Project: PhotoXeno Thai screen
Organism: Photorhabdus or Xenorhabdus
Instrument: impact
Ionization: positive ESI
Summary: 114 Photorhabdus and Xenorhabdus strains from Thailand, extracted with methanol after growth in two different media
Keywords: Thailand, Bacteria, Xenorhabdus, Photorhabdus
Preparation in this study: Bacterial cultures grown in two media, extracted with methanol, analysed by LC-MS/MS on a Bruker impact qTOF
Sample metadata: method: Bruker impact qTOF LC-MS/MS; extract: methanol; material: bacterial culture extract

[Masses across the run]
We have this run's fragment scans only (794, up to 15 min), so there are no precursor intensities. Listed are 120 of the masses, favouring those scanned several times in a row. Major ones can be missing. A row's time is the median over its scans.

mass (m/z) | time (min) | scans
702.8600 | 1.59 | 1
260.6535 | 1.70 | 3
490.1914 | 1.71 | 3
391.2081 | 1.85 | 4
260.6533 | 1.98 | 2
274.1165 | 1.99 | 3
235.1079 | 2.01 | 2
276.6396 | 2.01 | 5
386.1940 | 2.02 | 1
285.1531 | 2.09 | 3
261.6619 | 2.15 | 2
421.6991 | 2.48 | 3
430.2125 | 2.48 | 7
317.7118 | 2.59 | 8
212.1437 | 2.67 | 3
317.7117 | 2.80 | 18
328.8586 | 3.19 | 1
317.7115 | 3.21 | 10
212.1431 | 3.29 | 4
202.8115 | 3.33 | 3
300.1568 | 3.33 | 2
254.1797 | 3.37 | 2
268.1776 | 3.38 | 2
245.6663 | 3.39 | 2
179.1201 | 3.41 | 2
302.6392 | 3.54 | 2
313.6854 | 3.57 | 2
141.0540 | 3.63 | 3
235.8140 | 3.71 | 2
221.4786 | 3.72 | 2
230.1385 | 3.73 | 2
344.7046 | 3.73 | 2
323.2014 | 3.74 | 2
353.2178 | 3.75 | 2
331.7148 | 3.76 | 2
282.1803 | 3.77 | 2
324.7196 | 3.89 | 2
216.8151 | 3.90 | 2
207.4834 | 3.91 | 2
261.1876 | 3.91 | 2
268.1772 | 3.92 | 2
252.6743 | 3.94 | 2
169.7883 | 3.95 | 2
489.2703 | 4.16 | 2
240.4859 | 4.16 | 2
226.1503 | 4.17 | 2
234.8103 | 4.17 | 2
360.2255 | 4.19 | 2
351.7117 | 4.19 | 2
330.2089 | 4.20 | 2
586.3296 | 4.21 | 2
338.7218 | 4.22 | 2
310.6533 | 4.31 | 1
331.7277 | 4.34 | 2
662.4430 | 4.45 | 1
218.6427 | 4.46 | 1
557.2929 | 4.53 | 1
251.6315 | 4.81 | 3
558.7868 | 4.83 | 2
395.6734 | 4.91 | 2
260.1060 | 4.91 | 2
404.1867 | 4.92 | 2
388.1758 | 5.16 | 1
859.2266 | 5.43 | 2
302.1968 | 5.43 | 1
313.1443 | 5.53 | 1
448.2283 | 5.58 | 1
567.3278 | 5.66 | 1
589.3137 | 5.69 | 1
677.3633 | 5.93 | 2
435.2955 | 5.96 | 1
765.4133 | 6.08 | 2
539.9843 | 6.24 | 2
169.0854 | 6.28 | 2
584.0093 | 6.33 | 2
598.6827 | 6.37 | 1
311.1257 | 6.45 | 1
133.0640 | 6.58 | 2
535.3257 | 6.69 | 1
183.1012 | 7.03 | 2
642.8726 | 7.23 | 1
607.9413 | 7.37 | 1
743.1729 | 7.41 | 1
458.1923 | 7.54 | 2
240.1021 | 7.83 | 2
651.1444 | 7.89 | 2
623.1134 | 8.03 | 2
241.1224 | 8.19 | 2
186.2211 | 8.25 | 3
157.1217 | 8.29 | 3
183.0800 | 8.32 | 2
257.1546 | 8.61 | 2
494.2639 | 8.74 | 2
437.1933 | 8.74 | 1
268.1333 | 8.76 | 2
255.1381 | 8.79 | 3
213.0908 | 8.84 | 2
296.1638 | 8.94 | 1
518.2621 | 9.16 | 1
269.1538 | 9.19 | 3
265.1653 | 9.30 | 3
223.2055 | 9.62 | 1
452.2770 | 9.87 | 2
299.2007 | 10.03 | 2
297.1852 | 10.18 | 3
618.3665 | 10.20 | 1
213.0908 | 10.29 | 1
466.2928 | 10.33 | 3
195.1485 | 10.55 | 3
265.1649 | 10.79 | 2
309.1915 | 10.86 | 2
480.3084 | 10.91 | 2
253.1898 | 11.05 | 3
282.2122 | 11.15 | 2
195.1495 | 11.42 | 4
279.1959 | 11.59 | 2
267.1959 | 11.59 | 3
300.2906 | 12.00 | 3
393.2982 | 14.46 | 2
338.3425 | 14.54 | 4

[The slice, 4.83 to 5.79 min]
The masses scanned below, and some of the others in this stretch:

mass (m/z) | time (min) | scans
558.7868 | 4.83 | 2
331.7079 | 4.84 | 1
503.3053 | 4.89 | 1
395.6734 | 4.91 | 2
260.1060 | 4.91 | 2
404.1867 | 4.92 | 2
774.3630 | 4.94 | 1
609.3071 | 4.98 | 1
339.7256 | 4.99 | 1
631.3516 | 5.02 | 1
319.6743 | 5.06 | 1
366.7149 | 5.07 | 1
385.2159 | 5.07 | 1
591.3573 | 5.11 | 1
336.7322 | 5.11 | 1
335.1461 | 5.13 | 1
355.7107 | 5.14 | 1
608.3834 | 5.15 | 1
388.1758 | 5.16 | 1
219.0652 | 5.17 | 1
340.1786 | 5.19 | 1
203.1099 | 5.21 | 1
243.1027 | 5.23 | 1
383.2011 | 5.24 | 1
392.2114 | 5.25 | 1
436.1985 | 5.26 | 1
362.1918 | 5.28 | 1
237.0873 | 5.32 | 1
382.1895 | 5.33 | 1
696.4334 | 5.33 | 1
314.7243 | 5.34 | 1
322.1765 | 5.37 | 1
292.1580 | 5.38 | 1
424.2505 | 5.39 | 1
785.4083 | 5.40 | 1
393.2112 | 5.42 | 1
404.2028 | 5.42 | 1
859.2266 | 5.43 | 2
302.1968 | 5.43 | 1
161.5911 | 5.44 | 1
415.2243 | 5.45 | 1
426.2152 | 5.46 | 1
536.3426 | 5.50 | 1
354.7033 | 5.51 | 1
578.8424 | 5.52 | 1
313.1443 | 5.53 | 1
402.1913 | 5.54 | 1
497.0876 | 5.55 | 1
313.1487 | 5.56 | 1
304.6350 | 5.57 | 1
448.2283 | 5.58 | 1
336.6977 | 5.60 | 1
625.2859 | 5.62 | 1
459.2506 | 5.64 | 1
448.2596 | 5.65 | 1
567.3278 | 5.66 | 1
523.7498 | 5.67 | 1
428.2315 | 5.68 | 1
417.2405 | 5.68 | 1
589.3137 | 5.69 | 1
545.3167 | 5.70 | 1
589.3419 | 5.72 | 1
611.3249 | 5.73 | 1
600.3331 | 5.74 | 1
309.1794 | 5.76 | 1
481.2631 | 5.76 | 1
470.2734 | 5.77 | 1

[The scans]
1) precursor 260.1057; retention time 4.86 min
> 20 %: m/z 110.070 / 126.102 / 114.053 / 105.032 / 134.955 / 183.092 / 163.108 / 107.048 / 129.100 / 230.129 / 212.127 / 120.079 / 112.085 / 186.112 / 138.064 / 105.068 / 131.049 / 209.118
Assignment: Ranked ion formulas (unconfirmed): C10H18N3O3S+, score 0.11.

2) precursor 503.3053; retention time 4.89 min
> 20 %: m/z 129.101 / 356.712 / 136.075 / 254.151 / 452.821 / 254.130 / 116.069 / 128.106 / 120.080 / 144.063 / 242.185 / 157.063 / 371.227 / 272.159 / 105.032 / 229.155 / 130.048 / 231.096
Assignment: Low-mass fragments fit 116.069 C5H10NO2+.

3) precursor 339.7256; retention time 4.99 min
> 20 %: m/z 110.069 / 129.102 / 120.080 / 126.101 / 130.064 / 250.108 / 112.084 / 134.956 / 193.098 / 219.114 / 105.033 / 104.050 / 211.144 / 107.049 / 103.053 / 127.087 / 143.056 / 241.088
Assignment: No annotation.

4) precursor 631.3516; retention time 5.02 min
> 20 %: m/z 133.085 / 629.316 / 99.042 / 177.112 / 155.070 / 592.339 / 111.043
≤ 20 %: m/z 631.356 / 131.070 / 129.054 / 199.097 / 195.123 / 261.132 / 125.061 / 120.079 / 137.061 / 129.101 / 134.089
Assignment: Tentative composition C28H55O15+.
Fragment ions:
- m/z 99.042 C5H7O2+
- m/z 111.043 C6H7O2+
- m/z 125.061 C7H9O2+
- m/z 129.054 C6H9O3+
- m/z 131.070 C6H11O3+
- m/z 133.085 C6H13O3+
- m/z 137.061 C8H9O2+
- m/z 155.070 C8H11O3+
- m/z 177.112 C8H17O4+
- m/z 195.123 C8H19O5+
- m/z 199.097 C10H15O4+
- m/z 261.132 C12H21O6+
- m/z 631.356 C28H55O15+ (precursor)
Ranked candidates for C28H54O15 [M+H]+:
- 0.15 O=C(CCCCC(=O)OCCOCCOCCOCCOCCOCCO)OCCOCCOCCOCCOCCO (in silico)
- 0.85 not listed

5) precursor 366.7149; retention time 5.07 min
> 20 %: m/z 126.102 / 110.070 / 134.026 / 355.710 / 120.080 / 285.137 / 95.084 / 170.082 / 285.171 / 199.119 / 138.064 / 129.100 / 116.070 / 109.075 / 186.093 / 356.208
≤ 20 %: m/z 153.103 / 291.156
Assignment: Low-mass fragments fit 116.070 C5H10NO2+.

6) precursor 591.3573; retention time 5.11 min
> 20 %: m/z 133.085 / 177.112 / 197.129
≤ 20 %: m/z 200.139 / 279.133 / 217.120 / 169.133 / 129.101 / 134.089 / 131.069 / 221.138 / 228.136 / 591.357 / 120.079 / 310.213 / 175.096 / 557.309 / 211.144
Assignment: Likely HO-PEG13-OH, OCCOCCOCCOCCOCCOCCOCCOCCOCCOCCOCCOCCOCCO (C26H54O14, [M+H]+).
Fragment ions:
- m/z 131.069 C6H11O3+
- m/z 133.085 C6H13O3+ (*CCOCCOCCO)
- m/z 175.096 C8H15O4+
- m/z 177.112 C8H17O4+ (*CCOCCOCCOCCO)
- m/z 217.120 C14H17O2+
- m/z 221.138 C10H21O5+ (*CCOCCOCCOCCOCCO)
- m/z 279.133 C19H19O2+
- m/z 557.309 C25H49O13+
- m/z 591.357 C26H55O14+ (precursor)
Ranked candidates for C26H54O14 [M+H]+:
- 0.83 HO-PEG13-OH, OCCOCCOCCOCCOCCOCCOCCOCCOCCOCCOCCOCCOCCO
- 0.17 not listed

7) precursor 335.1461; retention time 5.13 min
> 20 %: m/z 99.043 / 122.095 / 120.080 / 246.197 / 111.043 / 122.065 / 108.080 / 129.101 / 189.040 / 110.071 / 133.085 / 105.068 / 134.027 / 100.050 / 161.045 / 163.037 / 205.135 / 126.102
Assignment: Tentatively Lipoyllysine, NC(CCCCNC(=O)CCCCC1CCSS1)C(=O)O (C14H26N2O3S2, [M+H]+). A better scan would help confirm this.
Fragment ions:
- m/z 99.043 C5H7O2+
- m/z 105.068 C8H9+
- m/z 108.080 C7H10N+
- m/z 111.043 C6H7O2+
- m/z 120.080 C8H10N+
- m/z 122.095 C8H12N+
- m/z 129.101 C6H13N2O+
- m/z 134.027 C4H8NO2S+
- m/z 161.045 C7H13S2+
- m/z 163.037 C9H7O3+
- m/z 189.040 C8H13OS2+
- m/z 205.135 C9H21N2OS+
Ranked candidates for C14H26N2O3S2 [M+H]+:
- 0.60 Lipoyllysine, NC(CCCCNC(=O)CCCCC1CCSS1)C(=O)O
- 0.40 not listed

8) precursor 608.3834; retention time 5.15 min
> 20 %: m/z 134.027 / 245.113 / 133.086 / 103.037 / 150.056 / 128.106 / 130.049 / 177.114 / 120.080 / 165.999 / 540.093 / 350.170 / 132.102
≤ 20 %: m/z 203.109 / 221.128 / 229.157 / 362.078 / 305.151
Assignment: Comes out with scan 6, and the two masses fit one molecule, C26H54O14, as [M+H]+ there and [M+NH4]+ here. So this ion is probably C26H58NO14+.

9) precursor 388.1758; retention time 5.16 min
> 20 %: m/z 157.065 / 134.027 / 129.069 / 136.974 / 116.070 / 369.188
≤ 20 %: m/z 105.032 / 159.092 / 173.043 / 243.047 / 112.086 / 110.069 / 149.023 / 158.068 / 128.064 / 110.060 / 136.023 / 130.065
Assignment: Low-mass fragments fit 116.070 C5H10NO2+.

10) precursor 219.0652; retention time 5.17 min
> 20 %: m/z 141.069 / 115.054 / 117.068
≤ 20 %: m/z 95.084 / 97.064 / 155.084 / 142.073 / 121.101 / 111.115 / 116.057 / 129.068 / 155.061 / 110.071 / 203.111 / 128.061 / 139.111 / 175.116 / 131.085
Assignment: Likely formula C12H10O4 ([M+H]+, ion C12H11O4+). A better scan would help confirm this.
Fragment ions:
- m/z 115.054 C9H7+
- m/z 117.068 C9H9+
- m/z 129.068 C10H9+
- m/z 131.085 C10H11+
- m/z 141.069 C11H9+
Ranked candidates for C12H10O4 [M+H]+:
- 0.15 4-hydroxy-6-[(4-hydroxyphenyl)methyl]pyran-2-one, O=c1cc(O)cc(Cc2ccc(O)cc2)o1
- 0.09 O=c1cc(O)cc(Cc2cccc(O)c2)o1 (in silico)
- 0.76 not listed

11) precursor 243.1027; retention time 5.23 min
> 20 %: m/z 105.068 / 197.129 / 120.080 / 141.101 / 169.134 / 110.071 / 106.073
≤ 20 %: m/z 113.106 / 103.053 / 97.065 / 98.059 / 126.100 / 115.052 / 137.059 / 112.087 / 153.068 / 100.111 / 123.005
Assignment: Not annotated.

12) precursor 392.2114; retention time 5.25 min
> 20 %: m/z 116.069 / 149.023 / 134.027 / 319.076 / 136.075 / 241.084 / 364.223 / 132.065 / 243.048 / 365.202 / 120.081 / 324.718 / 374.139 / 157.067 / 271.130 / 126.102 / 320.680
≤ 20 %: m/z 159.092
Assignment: Neutral losses: HCN to 365.202. Low-mass fragments fit 116.069 C5H10NO2+.

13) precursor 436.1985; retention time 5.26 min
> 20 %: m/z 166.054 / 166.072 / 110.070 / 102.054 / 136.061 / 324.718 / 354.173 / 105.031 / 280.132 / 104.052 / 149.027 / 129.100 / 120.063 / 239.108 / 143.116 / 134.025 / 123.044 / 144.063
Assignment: Low-mass fragments fit 120.063 C4H10NO3+, 102.054 C4H8NO2+.

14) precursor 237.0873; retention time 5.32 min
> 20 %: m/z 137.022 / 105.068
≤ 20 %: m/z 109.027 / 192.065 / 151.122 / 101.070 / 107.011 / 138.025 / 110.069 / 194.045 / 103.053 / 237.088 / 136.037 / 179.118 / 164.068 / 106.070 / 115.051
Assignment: Tentatively CC1OC(c2cccc(O)c2O)=NC1C(N)=O (C11H12N2O4, [M+H]+).
Fragment ions:
- m/z 101.070 C4H9N2O+
- m/z 103.053 C8H7+
- m/z 105.068 C8H9+
- m/z 109.027 C6H5O2+
- m/z 115.051 C4H7N2O2+
- m/z 136.037 C7H6NO2+
- m/z 137.022 C7H5O3+
- m/z 164.068 C9H10NO2+
- m/z 192.065 C10H10NO3+
- m/z 194.045 C9H8NO4+
- m/z 237.088 C11H13N2O4+ (precursor)
Ranked candidates for C11H12N2O4 [M+H]+:
- 0.63 CC1OC(c2cccc(O)c2O)=NC1C(N)=O
- 0.37 not listed

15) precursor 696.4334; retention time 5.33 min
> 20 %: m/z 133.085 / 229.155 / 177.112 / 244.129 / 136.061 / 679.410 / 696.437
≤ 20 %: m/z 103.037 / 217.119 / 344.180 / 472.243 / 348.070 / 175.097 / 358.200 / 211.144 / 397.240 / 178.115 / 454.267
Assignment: Tentative composition C30H66NO16+.
Fragment ions:
- m/z 103.037 C4H7O3+
- m/z 133.085 C6H13O3+
- m/z 175.097 C8H15O4+
- m/z 177.112 C8H17O4+
- m/z 217.119 C14H17O2+
- m/z 229.155 C16H21O+
- m/z 358.200 C21H28NO4+
- m/z 679.410 C30H63O16+
- m/z 696.437 C30H66NO16+ (precursor)

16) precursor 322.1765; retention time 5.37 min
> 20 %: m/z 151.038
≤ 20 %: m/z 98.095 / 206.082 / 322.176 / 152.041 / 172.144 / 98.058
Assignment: Ranked ion formulas (unconfirmed): C13H28N3O4S+, score 0.22; C16H24N3O4+, score 0.19. Low-mass fragments fit 98.095 C6H12N+.

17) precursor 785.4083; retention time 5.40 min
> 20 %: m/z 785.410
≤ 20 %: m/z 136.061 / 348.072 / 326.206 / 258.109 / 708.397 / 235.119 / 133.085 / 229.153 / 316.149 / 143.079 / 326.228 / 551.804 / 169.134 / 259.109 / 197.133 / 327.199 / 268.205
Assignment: Low-mass fragments fit 169.134 C9H17N2O+.

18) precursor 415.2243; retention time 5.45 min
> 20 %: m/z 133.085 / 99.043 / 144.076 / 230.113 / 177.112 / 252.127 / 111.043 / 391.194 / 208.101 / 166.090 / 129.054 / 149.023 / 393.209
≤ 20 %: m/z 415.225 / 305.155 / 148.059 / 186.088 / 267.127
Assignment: Ranked ion formulas (unconfirmed): C20H35N2O5S+, score 0.09.

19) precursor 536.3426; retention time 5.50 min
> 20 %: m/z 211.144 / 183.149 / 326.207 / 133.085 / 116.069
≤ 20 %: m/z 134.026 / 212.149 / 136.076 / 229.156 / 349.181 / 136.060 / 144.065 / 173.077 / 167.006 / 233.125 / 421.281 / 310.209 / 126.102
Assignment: Tentative composition C27H46N5O6+. A better scan would help confirm this.
Fragment ions:
- m/z 116.069 C5H10NO2+
- m/z 126.102 C6H12N3+
- m/z 136.076 C8H10NO+
- m/z 144.065 C6H10NO3+
- m/z 183.149 C10H19N2O+
- m/z 211.144 C11H19N2O2+
- m/z 349.181 C17H25N4O4+

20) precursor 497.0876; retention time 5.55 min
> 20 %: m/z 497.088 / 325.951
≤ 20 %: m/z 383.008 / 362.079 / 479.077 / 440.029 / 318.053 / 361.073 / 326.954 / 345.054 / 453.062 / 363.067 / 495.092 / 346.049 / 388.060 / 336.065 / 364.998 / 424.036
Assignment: Ranked ion formulas (unconfirmed): C15H22N4O13P+, score 0.26. Neutral losses: H2O to 479.077.

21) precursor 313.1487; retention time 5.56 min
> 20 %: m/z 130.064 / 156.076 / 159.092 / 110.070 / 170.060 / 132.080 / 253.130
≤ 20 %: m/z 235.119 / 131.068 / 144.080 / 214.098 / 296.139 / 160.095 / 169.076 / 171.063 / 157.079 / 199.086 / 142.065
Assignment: Ranked ion formulas (unconfirmed): C13H21N4O5+, score 0.10. Neutral losses: C2H4O2 to 253.130, C8H13NO5 to 110.070.

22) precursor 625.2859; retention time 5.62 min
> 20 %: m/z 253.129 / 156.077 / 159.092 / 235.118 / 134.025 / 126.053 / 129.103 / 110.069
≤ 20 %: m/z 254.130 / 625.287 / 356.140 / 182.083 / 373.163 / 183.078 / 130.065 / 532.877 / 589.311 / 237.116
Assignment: Tentative composition C33H37N8O5+.
Fragment ions:
- m/z 110.069 C5H8N3+
- m/z 129.103 C6H13N2O+
- m/z 130.065 C9H8N+
- m/z 156.077 C6H10N3O2+
- m/z 159.092 C10H11N2+
- m/z 183.078 C13H11O+
- m/z 235.118 C11H15N4O2+
- m/z 237.116 C7H17N4O5+
- m/z 253.129 C11H17N4O3+
- m/z 625.287 C33H37N8O5+ (precursor)
Ranked candidates for C33H36N8O5 [M+H]+:
- 0.11 NC(Cc1c[nH]c2ccccc12)C(=O)NC(Cc1c[nH]c2ccccc12)C(=O)N1CCCC1C(=O)NC(Cc1cnc[nH]1)C(=O)O (in silico)
- 0.89 not listed

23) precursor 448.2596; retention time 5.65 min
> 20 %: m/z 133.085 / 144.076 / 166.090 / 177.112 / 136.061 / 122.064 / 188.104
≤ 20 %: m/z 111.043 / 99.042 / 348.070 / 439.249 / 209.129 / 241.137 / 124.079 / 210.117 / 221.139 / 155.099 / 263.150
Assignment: Ranked ion formulas (unconfirmed): C24H38N3O3S+, score 0.09.

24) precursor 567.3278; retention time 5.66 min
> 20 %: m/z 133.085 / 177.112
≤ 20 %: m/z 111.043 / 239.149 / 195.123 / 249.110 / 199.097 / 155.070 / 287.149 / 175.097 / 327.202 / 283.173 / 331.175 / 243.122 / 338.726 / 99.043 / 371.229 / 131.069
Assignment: Ranked ion formulas (unconfirmed): C27H51O12+, score 0.10.

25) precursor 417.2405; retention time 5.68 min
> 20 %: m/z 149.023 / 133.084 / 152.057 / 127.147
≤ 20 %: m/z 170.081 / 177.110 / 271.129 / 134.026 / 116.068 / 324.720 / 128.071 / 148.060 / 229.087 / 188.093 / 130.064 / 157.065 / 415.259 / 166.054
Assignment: Tentative composition C23H33N2O5+. A better scan would help confirm this.
Fragment ions:
- m/z 127.147 C9H19+
- m/z 128.071 C6H10NO2+
- m/z 130.064 C9H8N+
- m/z 148.060 C5H10NO4+
- m/z 149.023 C8H5O3+
- m/z 157.065 C11H9O+
- m/z 170.081 C8H12NO3+

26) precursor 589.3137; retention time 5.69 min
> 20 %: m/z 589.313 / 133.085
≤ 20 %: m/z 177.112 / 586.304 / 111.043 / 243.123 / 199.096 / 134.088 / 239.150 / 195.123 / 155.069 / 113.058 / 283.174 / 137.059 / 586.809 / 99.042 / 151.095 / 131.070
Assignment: Ranked ion formulas (unconfirmed): C36H45O7+, score 0.13.

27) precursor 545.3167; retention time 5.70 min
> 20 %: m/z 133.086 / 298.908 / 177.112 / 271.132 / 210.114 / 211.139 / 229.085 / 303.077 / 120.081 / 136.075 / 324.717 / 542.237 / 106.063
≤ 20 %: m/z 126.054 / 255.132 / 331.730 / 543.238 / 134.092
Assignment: No confident match or formula.

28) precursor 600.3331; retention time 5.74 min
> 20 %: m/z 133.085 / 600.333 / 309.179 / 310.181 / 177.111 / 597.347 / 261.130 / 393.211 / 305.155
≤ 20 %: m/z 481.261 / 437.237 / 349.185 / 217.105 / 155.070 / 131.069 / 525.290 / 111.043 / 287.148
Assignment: Ranked ion formulas (unconfirmed): C30H50NO11+, score 0.15.

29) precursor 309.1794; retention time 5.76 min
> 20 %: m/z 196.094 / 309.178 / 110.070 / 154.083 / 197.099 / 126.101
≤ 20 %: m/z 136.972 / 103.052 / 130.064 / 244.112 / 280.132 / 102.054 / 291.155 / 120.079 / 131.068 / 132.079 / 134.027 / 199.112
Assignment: Ranked ion formulas (unconfirmed): C16H25N2O4+, score 0.23. Low-mass fragments fit 102.054 C4H8NO2+.

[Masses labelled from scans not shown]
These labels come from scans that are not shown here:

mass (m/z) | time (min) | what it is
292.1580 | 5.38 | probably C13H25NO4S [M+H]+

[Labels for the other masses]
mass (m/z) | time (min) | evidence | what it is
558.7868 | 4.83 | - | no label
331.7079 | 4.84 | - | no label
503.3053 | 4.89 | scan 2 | no label
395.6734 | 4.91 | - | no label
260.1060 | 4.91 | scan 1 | no label
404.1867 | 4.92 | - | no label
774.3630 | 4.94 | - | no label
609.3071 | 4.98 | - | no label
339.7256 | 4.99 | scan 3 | no label
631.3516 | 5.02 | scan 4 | tentatively C28H55O15+
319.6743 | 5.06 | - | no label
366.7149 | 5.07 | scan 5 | no label
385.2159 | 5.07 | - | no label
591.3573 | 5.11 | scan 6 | likely HO-PEG13-OH, C26H54O14 [M+H]+, usually a lab contaminant
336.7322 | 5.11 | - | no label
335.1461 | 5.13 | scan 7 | tentatively Lipoyllysine, C14H26N2O3S2 [M+H]+
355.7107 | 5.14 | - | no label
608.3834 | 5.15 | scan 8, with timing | probably [M+NH4]+ of the molecule that gives 591.3573 (likely HO-PEG13-OH), usually a lab contaminant
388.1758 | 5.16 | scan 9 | no label
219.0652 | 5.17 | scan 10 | probably C12H10O4 [M+H]+
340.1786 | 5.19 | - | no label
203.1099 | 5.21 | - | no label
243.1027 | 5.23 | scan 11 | no label
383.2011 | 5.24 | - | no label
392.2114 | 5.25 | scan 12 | no label
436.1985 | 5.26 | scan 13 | no label
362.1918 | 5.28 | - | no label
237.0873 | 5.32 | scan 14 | tentatively CC1OC(c2cccc(O)c2O)=NC1C(N)=O, C11H12N2O4 [M+H]+
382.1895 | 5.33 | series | probably an ethoxylated polymer, in a series with steps of C2H4O
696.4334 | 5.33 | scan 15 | tentatively C30H66NO16+
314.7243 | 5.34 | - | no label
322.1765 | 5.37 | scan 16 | no label
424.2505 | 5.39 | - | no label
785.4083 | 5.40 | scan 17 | no label
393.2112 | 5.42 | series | probably an ethoxylated polymer, in a series with steps of C2H4O
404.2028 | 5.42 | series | probably an ethoxylated polymer, in a series with steps of C2H4O
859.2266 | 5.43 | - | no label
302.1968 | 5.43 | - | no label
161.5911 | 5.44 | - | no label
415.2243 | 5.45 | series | probably an ethoxylated polymer, in a series with steps of C2H4O
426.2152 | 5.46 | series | probably an ethoxylated polymer, in a series with steps of C2H4O
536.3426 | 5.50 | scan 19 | tentatively C27H46N5O6+
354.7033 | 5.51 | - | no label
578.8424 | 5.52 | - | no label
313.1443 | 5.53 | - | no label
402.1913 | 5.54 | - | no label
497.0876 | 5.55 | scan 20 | no label
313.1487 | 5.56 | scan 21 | no label
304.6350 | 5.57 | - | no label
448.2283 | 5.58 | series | probably an ethoxylated polymer, in a series with steps of C2H4O
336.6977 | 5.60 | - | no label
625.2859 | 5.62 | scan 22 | tentatively C33H37N8O5+
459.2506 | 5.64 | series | probably an ethoxylated polymer, in a series with steps of C2H4O
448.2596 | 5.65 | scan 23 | no label
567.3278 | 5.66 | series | probably an ethoxylated polymer, in a series with steps of C2H4O
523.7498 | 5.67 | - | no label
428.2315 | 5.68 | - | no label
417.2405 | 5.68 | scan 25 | tentatively C23H33N2O5+
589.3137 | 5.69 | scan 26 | no label
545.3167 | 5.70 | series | probably an ethoxylated polymer, in a series with steps of C2H4O
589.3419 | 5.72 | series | probably an ethoxylated polymer, in a series with steps of C2H4O
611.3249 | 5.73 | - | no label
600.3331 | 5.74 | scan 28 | no label
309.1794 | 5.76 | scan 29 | no label
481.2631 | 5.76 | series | probably an ethoxylated polymer, in a series with steps of C2H4O
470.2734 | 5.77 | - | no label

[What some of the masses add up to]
- At 5.11 min, 2 masses probably come from one molecule, likely HO-PEG13-OH (C26H54O14), usually a lab contaminant: 591.3573 [M+H]+ and 608.3834 [M+NH4]+.